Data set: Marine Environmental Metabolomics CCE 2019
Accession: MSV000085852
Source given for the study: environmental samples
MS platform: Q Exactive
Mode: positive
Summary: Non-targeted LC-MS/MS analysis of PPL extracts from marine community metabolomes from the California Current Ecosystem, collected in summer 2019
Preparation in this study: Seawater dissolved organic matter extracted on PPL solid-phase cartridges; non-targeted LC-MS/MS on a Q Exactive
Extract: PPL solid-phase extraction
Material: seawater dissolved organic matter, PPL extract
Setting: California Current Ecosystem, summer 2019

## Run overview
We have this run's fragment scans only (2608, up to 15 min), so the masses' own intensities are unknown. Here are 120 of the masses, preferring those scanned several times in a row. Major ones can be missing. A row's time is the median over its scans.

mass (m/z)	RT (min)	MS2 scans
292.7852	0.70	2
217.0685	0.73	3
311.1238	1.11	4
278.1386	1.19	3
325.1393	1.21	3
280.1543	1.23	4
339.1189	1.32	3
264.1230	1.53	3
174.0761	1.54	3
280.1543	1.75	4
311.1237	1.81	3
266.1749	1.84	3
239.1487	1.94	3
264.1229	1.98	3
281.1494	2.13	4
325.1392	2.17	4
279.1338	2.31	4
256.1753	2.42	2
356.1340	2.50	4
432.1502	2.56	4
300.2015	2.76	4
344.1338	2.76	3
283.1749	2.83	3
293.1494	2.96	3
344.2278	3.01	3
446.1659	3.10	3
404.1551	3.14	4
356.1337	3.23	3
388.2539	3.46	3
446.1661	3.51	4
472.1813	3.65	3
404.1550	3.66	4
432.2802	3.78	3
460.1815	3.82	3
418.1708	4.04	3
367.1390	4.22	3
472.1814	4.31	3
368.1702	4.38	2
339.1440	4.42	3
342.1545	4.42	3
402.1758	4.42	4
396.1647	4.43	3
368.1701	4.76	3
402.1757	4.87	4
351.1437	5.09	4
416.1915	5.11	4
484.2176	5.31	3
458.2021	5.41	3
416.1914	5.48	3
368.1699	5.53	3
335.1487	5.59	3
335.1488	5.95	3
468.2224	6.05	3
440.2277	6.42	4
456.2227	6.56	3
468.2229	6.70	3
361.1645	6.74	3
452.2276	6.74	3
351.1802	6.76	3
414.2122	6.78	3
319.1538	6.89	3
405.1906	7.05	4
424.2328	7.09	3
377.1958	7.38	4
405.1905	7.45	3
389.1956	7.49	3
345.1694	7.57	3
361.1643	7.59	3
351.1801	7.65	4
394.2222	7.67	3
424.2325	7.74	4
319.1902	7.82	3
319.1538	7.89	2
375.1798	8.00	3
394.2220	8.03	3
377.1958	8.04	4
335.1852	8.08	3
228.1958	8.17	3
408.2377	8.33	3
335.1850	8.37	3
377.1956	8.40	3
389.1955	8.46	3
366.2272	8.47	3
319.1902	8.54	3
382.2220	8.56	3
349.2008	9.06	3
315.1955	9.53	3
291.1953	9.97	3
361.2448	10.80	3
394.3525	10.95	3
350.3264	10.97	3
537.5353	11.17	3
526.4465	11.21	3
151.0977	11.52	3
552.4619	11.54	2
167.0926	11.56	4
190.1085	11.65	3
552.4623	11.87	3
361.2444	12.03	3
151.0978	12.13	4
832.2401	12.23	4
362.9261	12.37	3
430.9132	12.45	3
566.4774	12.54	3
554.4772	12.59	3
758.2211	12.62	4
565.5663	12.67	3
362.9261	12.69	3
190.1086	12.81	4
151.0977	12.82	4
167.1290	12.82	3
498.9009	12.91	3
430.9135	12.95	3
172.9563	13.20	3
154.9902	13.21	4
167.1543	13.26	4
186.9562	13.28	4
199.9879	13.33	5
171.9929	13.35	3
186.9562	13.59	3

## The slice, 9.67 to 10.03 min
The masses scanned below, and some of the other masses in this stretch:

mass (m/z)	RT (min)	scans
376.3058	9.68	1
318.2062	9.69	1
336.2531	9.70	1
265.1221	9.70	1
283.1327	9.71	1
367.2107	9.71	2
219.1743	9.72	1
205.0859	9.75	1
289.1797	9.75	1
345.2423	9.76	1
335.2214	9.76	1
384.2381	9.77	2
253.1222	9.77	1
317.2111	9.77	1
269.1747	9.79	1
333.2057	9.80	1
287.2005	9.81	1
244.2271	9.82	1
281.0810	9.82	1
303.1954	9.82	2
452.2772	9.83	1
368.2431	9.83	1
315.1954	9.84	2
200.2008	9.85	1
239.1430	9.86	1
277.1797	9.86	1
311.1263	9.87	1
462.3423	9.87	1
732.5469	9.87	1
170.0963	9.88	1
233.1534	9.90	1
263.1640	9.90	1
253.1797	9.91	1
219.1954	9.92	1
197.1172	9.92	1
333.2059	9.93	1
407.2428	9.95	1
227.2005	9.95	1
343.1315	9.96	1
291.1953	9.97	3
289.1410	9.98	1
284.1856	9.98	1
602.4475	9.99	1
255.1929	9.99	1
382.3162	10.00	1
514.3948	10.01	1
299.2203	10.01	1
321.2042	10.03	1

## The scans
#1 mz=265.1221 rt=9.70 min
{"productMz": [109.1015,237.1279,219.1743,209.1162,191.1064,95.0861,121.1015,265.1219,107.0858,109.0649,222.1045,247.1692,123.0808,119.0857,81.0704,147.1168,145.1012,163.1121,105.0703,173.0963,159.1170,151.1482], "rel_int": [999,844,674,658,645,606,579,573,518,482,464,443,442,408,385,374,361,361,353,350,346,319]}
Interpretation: Best ion formula, uncertain: C18H17O2+.

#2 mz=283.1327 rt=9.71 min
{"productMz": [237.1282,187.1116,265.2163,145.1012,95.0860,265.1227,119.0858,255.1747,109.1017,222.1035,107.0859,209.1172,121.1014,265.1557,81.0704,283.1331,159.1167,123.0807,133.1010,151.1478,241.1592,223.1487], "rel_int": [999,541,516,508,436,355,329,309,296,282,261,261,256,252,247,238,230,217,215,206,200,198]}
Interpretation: The ion is C18H19O3+.
Peak formulas, by exact mass: 283.1331 C18H19O3+ (precursor); 265.1227 C18H17O2+; 237.1282 C17H17O+; 187.1116 C13H15O+; 159.1167 C12H15+; 133.1010 C10H13+; 123.0807 C8H11O+; 121.1014 C9H13+; 119.0858 C9H11+; 109.1017 C8H13+; 107.0859 C8H11+; 95.0860 C7H11+; 81.0704 C6H9+

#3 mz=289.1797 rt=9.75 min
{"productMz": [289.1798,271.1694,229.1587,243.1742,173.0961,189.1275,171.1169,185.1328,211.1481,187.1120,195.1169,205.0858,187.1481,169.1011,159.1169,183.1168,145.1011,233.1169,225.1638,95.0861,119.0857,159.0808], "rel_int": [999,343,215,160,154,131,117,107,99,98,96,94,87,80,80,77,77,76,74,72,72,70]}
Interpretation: The ion is C18H25O3+.
Peak formulas, by exact mass: 289.1798 C18H25O3+ (precursor); 271.1694 C18H23O2+; 243.1742 C17H23O+; 233.1169 C14H17O3+; 229.1587 C16H21O+; 225.1638 C17H21+; 211.1481 C16H19+; 205.0858 C12H13O3+; 195.1169 C15H15+; 189.1275 C13H17O+; 187.1481 C14H19+; 187.1120 C13H15O+; 185.1328 C14H17+; 183.1168 C14H15+; 173.0961 C12H13O+; 171.1169 C13H15+; 169.1011 C13H13+; 159.1169 C12H15+; 159.0808 C11H11O+; 119.0857 C9H11+; 95.0861 C7H11+
Ranked candidates for C18H24O3 [M+H]+: CC(=O)C=CC=C(C)C=CC1=C(C)C(=O)C(O)CC1(C)C (0.07); Hynapene B, CC1=C(C=CC=CC(=O)O)C2C(C)CC(C)CC2CC1=O (0.05); other (0.88)

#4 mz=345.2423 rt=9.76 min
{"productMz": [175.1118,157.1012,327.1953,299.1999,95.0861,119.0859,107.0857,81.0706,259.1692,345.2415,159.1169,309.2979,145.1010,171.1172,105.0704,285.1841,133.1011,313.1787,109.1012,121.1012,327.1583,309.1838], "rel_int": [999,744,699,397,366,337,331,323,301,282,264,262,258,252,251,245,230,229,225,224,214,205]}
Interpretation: The ion is C22H33O3+.
Peak formulas, by exact mass: 345.2415 C22H33O3+ (precursor); 259.1692 C17H23O2+; 175.1118 C12H15O+; 171.1172 C13H15+; 159.1169 C12H15+; 157.1012 C12H13+; 133.1011 C10H13+; 121.1012 C9H13+; 119.0859 C9H11+; 109.1012 C8H13+; 107.0857 C8H11+; 105.0704 C8H9+; 95.0861 C7H11+; 81.0706 C6H9+

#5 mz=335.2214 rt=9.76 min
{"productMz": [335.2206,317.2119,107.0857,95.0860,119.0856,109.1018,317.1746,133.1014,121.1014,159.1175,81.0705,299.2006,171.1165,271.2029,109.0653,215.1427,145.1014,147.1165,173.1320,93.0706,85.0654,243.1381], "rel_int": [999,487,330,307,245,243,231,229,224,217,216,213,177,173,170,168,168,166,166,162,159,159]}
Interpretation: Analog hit: 7-hydroxy-10-(hydroxymethyl)-4,8,11,15-tetramethylbicyclo[11.2.0]pentadeca-4,8,14-trien-6-one | CC1=CC(=O)C(O)C(C)=CC(CO)C(C)CC2C=C(C)C2CC1 | [M+H-H2O]+ | delta +34.0055 | +H2O2. Ion formula C20H31O4+. Treat the relationship as a lead only.
Peak formulas, by exact mass: 335.2206 C20H31O4+ (precursor); 317.2119 C20H29O3+; 299.2006 C20H27O2+; 173.1320 C13H17+; 171.1165 C13H15+; 159.1175 C12H15+; 147.1165 C11H15+; 133.1014 C10H13+; 121.1014 C9H13+; 119.0856 C9H11+; 109.1018 C8H13+; 107.0857 C8H11+; 95.0860 C7H11+; 93.0706 C7H9+; 81.0705 C6H9+

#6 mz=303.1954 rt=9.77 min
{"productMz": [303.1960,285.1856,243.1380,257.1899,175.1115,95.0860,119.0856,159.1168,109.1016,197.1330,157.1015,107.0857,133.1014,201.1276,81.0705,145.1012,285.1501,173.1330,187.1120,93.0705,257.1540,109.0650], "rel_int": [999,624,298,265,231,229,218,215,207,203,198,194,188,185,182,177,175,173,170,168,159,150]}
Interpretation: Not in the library, but it fragments like parthenolide (C=C1C(=O)OC2C1CCC(C)=CCCC1(C)OC21) offset by +54.0470 = +C4H6. Ion C19H27O3+, neutral C19H26O3. The link is tentative.
Peak formulas, by exact mass: 303.1960 C19H27O3+ (precursor); 285.1856 C19H25O2+; 257.1899 C18H25O+; 257.1540 C17H21O2+; 243.1380 C16H19O2+; 201.1276 C14H17O+; 197.1330 C15H17+; 187.1120 C13H15O+; 175.1115 C12H15O+; 173.1330 C13H17+; 159.1168 C12H15+; 157.1015 C12H13+; 133.1014 C10H13+; 119.0856 C9H11+; 109.1016 C8H13+; 109.0650 C7H9O+; 107.0857 C8H11+; 95.0860 C7H11+; 93.0705 C7H9+; 81.0705 C6H9+

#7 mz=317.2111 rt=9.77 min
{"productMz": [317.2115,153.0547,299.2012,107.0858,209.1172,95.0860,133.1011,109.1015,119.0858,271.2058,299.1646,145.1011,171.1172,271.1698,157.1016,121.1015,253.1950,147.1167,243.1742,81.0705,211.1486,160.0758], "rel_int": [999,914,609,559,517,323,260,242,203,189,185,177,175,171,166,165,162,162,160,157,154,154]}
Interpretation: The ion is C20H29O3+.
Peak formulas, by exact mass: 317.2115 C20H29O3+ (precursor); 299.2012 C20H27O2+; 271.2058 C19H27O+; 271.1698 C18H23O2+; 253.1950 C19H25+; 243.1742 C17H23O+; 211.1486 C16H19+; 209.1172 C12H17O3+; 171.1172 C13H15+; 157.1016 C12H13+; 153.0547 C8H9O3+; 147.1167 C11H15+; 133.1011 C10H13+; 121.1015 C9H13+; 119.0858 C9H11+; 109.1015 C8H13+; 107.0858 C8H11+; 95.0860 C7H11+; 81.0705 C6H9+

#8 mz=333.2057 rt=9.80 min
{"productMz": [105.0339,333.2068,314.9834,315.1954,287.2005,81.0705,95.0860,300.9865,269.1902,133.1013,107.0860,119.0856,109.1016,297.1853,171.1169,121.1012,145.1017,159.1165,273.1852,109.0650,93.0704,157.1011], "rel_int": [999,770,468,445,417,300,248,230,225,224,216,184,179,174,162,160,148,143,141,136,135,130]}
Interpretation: Losses from the precursor: H2O to 315.1954, 2 H2O to 297.1853, CH2O2 to 287.2005, CH2O2 + H2O to 269.1902. Fragments with one fitting formula: 171.1169 C13H15+, 157.1011 C12H13+, 133.1013 C10H13+, 121.1012 C9H13+, 119.0856 C9H11+, 109.1016 C8H13+, 109.0650 C7H9O+, 107.0860 C8H11+, 95.0860 C7H11+, 93.0704 C7H9+, 81.0705 C6H9+. No formula scored well. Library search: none.

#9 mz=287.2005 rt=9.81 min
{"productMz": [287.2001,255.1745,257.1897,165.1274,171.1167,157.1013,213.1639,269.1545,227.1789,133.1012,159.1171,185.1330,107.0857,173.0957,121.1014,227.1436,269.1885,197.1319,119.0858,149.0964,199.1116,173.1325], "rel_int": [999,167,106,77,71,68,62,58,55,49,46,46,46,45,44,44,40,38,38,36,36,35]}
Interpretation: The ion is C19H27O2+.
Peak formulas, by exact mass: 287.2001 C19H27O2+ (precursor); 257.1897 C18H25O+; 255.1745 C18H23O+; 227.1436 C16H19O+; 213.1639 C16H21+; 199.1116 C14H15O+; 185.1330 C14H17+; 173.1325 C13H17+; 173.0957 C12H13O+; 171.1167 C13H15+; 165.1274 C11H17O+; 159.1171 C12H15+; 157.1013 C12H13+; 149.0964 C10H13O+; 133.1012 C10H13+; 121.1014 C9H13+; 119.0858 C9H11+; 107.0857 C8H11+

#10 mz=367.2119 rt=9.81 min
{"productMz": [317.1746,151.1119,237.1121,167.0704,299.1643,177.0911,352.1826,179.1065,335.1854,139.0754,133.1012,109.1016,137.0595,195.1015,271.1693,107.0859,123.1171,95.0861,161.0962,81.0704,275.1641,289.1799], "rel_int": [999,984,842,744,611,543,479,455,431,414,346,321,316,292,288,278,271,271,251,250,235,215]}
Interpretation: Fragments with one fitting formula: 161.0962 C11H13O+, 151.1119 C10H15O+, 133.1012 C10H13+, 123.1171 C9H15+, 109.1016 C8H13+, 107.0859 C8H11+, 95.0861 C7H11+, 81.0704 C6H9+. No formula scored well. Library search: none.

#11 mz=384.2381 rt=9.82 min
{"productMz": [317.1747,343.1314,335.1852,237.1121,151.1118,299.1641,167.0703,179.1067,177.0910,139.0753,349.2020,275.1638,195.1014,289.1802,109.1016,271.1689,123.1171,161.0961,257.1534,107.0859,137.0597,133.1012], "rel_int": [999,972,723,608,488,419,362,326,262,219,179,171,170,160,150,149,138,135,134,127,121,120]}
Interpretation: C20H34NO6+; most likely C20H30O6 as [M+NH4]+. No structure assigned.
Peak formulas, by exact mass: 349.2020 C20H29O5+; 335.1852 C19H27O5+; 317.1747 C19H25O4+; 299.1641 C19H23O3+; 289.1802 C18H25O3+; 257.1534 C17H21O2+; 237.1121 C13H17O4+; 195.1014 C11H15O3+; 179.1067 C11H15O2+; 177.0910 C11H13O2+; 167.0703 C9H11O3+; 161.0961 C11H13O+; 151.1118 C10H15O+; 139.0753 C8H11O2+; 137.0597 C8H9O2+; 133.1012 C10H13+; 123.1171 C9H15+; 109.1016 C8H13+; 107.0859 C8H11+

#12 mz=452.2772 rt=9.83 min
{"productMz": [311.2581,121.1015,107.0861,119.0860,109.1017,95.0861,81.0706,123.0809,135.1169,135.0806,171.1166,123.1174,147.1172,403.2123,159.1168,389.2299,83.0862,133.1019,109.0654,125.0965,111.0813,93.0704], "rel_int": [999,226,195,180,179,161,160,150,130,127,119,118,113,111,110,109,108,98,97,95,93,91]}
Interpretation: Fragments are those of a lysophosphatidylethanolamine. Mass fits LPE 16:1, C21H42NO7P, as [M+H]+.
Peak formulas, by exact mass: 311.2581 C19H35O3+; 171.1166 C13H15+; 159.1168 C12H15+; 147.1172 C11H15+; 135.1169 C10H15+; 135.0806 C9H11O+; 133.1019 C10H13+; 125.0965 C8H13O+; 123.1174 C9H15+; 123.0809 C8H11O+; 121.1015 C9H13+; 119.0860 C9H11+; 111.0813 C7H11O+; 109.1017 C8H13+; 109.0654 C7H9O+; 107.0861 C8H11+; 95.0861 C7H11+; 93.0704 C7H9+; 83.0862 C6H11+; 81.0706 C6H9+

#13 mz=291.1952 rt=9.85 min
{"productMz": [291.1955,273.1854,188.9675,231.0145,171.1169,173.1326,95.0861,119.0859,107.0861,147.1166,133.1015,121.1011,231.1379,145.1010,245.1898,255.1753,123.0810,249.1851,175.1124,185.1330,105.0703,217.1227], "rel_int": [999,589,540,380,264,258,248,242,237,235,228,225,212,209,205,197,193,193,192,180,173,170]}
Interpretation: The ion is C18H27O3+.
Peak formulas, by exact mass: 291.1955 C18H27O3+ (precursor); 273.1854 C18H25O2+; 255.1753 C18H23O+; 249.1851 C16H25O2+; 245.1898 C17H25O+; 231.1379 C15H19O2+; 217.1227 C14H17O2+; 185.1330 C14H17+; 175.1124 C12H15O+; 173.1326 C13H17+; 171.1169 C13H15+; 147.1166 C11H15+; 133.1015 C10H13+; 123.0810 C8H11O+; 121.1011 C9H13+; 119.0859 C9H11+; 107.0861 C8H11+; 105.0703 C8H9+; 95.0861 C7H11+

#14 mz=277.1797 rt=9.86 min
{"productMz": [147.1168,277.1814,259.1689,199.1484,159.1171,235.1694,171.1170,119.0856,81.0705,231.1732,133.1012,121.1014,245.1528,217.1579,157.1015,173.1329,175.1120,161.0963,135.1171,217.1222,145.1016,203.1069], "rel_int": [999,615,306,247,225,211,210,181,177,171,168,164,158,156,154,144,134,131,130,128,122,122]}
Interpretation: The ion is C17H25O3+.
Peak formulas, by exact mass: 277.1814 C17H25O3+ (precursor); 235.1694 C15H23O2+; 217.1222 C14H17O2+; 203.1069 C13H15O2+; 199.1484 C15H19+; 175.1120 C12H15O+; 173.1329 C13H17+; 171.1170 C13H15+; 161.0963 C11H13O+; 159.1171 C12H15+; 157.1015 C12H13+; 147.1168 C11H15+; 135.1171 C10H15+; 133.1012 C10H13+; 121.1014 C9H13+; 119.0856 C9H11+; 81.0705 C6H9+

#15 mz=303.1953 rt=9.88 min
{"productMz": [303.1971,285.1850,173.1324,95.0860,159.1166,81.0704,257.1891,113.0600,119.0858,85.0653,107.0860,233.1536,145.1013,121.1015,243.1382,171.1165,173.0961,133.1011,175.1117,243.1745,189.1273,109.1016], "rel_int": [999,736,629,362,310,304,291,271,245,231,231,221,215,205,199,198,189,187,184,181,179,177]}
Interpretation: The ion is C19H27O3+.
Peak formulas, by exact mass: 303.1971 C19H27O3+ (precursor); 285.1850 C19H25O2+; 243.1745 C17H23O+; 243.1382 C16H19O2+; 233.1536 C15H21O2+; 189.1273 C13H17O+; 175.1117 C12H15O+; 173.1324 C13H17+; 173.0961 C12H13O+; 171.1165 C13H15+; 159.1166 C12H15+; 133.1011 C10H13+; 121.1015 C9H13+; 119.0858 C9H11+; 113.0600 C6H9O2+; 109.1016 C8H13+; 107.0860 C8H11+; 95.0860 C7H11+; 85.0653 C5H9O+; 81.0704 C6H9+

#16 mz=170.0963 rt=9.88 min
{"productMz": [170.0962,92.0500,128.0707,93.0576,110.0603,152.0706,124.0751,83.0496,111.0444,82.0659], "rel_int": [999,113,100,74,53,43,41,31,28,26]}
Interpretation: Best ion formula, uncertain: C12H12N+.

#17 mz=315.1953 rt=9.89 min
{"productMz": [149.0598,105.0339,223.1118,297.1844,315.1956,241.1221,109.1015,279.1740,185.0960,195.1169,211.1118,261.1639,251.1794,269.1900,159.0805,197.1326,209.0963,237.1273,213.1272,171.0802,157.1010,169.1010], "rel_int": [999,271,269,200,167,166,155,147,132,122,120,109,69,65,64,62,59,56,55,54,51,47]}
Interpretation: The ion is C20H27O3+.
Peak formulas, by exact mass: 315.1956 C20H27O3+ (precursor); 269.1900 C19H25O+; 261.1639 C20H21+; 251.1794 C19H23+; 241.1221 C16H17O2+; 237.1273 C17H17O+; 213.1272 C15H17O+; 211.1118 C15H15O+; 197.1326 C15H17+; 195.1169 C15H15+; 185.0960 C13H13O+; 171.0802 C12H11O+; 169.1010 C13H13+; 159.0805 C11H11O+; 157.1010 C12H13+; 149.0598 C9H9O2+; 109.1015 C8H13+; 105.0339 C7H5O+

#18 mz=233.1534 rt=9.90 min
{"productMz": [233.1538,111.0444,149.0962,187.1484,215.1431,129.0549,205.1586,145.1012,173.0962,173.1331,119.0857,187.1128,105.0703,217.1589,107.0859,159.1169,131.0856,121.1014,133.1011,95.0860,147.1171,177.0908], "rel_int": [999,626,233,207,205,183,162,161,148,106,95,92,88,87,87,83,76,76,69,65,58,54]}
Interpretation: The ion is C15H21O2+.
Peak formulas, by exact mass: 233.1538 C15H21O2+ (precursor); 215.1431 C15H19O+; 205.1586 C14H21O+; 187.1484 C14H19+; 187.1128 C13H15O+; 177.0908 C11H13O2+; 173.1331 C13H17+; 173.0962 C12H13O+; 159.1169 C12H15+; 149.0962 C10H13O+; 147.1171 C11H15+; 133.1011 C10H13+; 131.0856 C10H11+; 121.1014 C9H13+; 119.0857 C9H11+; 111.0444 C6H7O2+; 107.0859 C8H11+; 105.0703 C8H9+; 95.0860 C7H11+

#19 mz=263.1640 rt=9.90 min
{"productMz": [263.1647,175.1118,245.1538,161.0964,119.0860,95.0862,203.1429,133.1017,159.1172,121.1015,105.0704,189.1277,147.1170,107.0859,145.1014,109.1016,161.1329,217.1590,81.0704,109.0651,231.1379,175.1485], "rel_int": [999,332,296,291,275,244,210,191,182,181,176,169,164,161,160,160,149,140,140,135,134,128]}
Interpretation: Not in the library, but it fragments like parthenolide (C=C1C(=O)OC2C1CCC(C)=CCCC1(C)OC21) offset by +14.0157 = +CH2. So [M+H]+ of C16H22O3. The formula is firmer than the structure.
Peak formulas, by exact mass: 263.1647 C16H23O3+ (precursor); 245.1538 C16H21O2+; 231.1379 C15H19O2+; 217.1590 C15H21O+; 203.1429 C14H19O+; 189.1277 C13H17O+; 175.1485 C13H19+; 175.1118 C12H15O+; 161.1329 C12H17+; 161.0964 C11H13O+; 159.1172 C12H15+; 147.1170 C11H15+; 133.1017 C10H13+; 121.1015 C9H13+; 119.0860 C9H11+; 109.1016 C8H13+; 109.0651 C7H9O+; 107.0859 C8H11+; 105.0704 C8H9+; 95.0862 C7H11+; 81.0704 C6H9+

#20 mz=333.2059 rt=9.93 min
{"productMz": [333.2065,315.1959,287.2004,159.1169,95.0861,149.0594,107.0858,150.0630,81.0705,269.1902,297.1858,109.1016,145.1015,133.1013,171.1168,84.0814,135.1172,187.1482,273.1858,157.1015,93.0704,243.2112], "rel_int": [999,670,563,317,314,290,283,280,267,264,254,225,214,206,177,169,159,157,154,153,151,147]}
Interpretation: Losses from the precursor: H2O to 315.1959, 2 H2O to 297.1858, CH2O2 to 287.2004, CH2O2 + H2O to 269.1902. Fragments with one fitting formula: 159.1169 C12H15+, 157.1015 C12H13+, 135.1172 C10H15+, 133.1013 C10H13+, 109.1016 C8H13+, 107.0858 C8H11+, 95.0861 C7H11+, 93.0704 C7H9+, 84.0814 C5H10N+, 81.0705 C6H9+. Often a marker: 84.0814 (lysine or pipecolate immonium); isomers are possible. No formula scored well. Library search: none.

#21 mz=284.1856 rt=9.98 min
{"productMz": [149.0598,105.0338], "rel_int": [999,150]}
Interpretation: C15H26NO4+; most likely C15H22O4 as [M+NH4]+. No structure assigned. Class: Benzene and substituted derivatives.
Peak formulas, by exact mass: 149.0598 C9H9O2+; 105.0338 C7H5O+
Ranked candidates for C15H22O4 [M+NH4]+: 2-(2-butoxyethoxy)ethyl benzoate, CCCCOCCOCCOC(=O)c1ccccc1 (0.47); other (0.53)

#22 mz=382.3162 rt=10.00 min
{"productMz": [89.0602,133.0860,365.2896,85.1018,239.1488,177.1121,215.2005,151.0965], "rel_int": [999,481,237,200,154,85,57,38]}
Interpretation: C19H44NO6+; most likely C19H40O6 as [M+NH4]+. No structure assigned. Class: Organooxygen compounds.
Peak formulas, by exact mass: 239.1488 C10H23O6+; 177.1121 C8H17O4+; 133.0860 C6H13O3+; 89.0602 C4H9O2+; 85.1018 C6H13+

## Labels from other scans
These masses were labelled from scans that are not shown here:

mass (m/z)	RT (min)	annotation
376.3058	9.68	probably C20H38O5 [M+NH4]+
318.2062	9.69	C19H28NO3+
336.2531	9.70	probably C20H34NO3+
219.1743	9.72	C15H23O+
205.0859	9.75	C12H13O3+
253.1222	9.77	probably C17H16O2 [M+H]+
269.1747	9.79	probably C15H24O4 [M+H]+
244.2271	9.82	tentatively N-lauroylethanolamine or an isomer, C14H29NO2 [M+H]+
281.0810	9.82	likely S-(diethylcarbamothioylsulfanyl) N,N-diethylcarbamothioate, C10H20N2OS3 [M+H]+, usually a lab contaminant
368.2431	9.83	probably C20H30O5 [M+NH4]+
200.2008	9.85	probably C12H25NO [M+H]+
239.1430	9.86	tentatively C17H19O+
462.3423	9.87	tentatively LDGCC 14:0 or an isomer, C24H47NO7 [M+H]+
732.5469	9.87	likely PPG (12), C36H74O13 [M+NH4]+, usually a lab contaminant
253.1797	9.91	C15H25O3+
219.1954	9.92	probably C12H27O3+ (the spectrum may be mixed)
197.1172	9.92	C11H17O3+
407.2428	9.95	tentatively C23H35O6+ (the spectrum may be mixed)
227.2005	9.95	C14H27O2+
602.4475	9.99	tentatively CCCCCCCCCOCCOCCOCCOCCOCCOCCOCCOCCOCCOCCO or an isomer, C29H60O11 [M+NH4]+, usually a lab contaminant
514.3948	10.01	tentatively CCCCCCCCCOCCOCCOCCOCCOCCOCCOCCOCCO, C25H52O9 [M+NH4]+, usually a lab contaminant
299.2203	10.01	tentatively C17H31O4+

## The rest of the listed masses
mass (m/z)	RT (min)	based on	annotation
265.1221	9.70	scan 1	tentatively C18H17O2+
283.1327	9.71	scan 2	C18H19O3+
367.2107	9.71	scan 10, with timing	probably [M+H]+ of the molecule that gives 384.2381 (C20H30O6)
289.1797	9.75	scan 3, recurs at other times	C18H25O3+ (perhaps background, or a peak's tail)
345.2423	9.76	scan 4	C22H33O3+
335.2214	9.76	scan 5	C20H31O4+
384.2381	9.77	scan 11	probably C20H30O6 [M+NH4]+
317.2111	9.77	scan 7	C20H29O3+
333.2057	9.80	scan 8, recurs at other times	unlabelled (perhaps background, or a peak's tail)
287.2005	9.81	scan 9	C19H27O2+
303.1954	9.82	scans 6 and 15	C19H27O3+
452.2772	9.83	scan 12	LPE 16:1, C21H42NO7P [M+H]+
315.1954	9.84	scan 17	C20H27O3+
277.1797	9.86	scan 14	C17H25O3+
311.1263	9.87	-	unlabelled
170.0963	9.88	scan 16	tentatively C12H12N+
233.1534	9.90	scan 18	C15H21O2+
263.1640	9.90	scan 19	probably C16H22O3 [M+H]+
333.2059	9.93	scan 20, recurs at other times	unlabelled (perhaps background, or a peak's tail)
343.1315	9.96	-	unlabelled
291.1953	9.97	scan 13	C18H27O3+
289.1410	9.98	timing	probably [M+Na]+ of the molecule that gives 284.1856 (C15H22O4)
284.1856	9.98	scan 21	probably C15H22O4 [M+NH4]+
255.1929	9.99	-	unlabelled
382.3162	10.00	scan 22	probably C19H40O6 [M+NH4]+
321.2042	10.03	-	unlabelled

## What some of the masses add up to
- At 9.77 min, 2 masses probably come from one molecule, C20H30O6: 384.2381 [M+NH4]+ and 367.2107 [M+H]+.
- At 9.98 min, 2 masses probably come from one molecule, C15H22O4: 284.1856 [M+NH4]+ and 289.1410 [M+Na]+.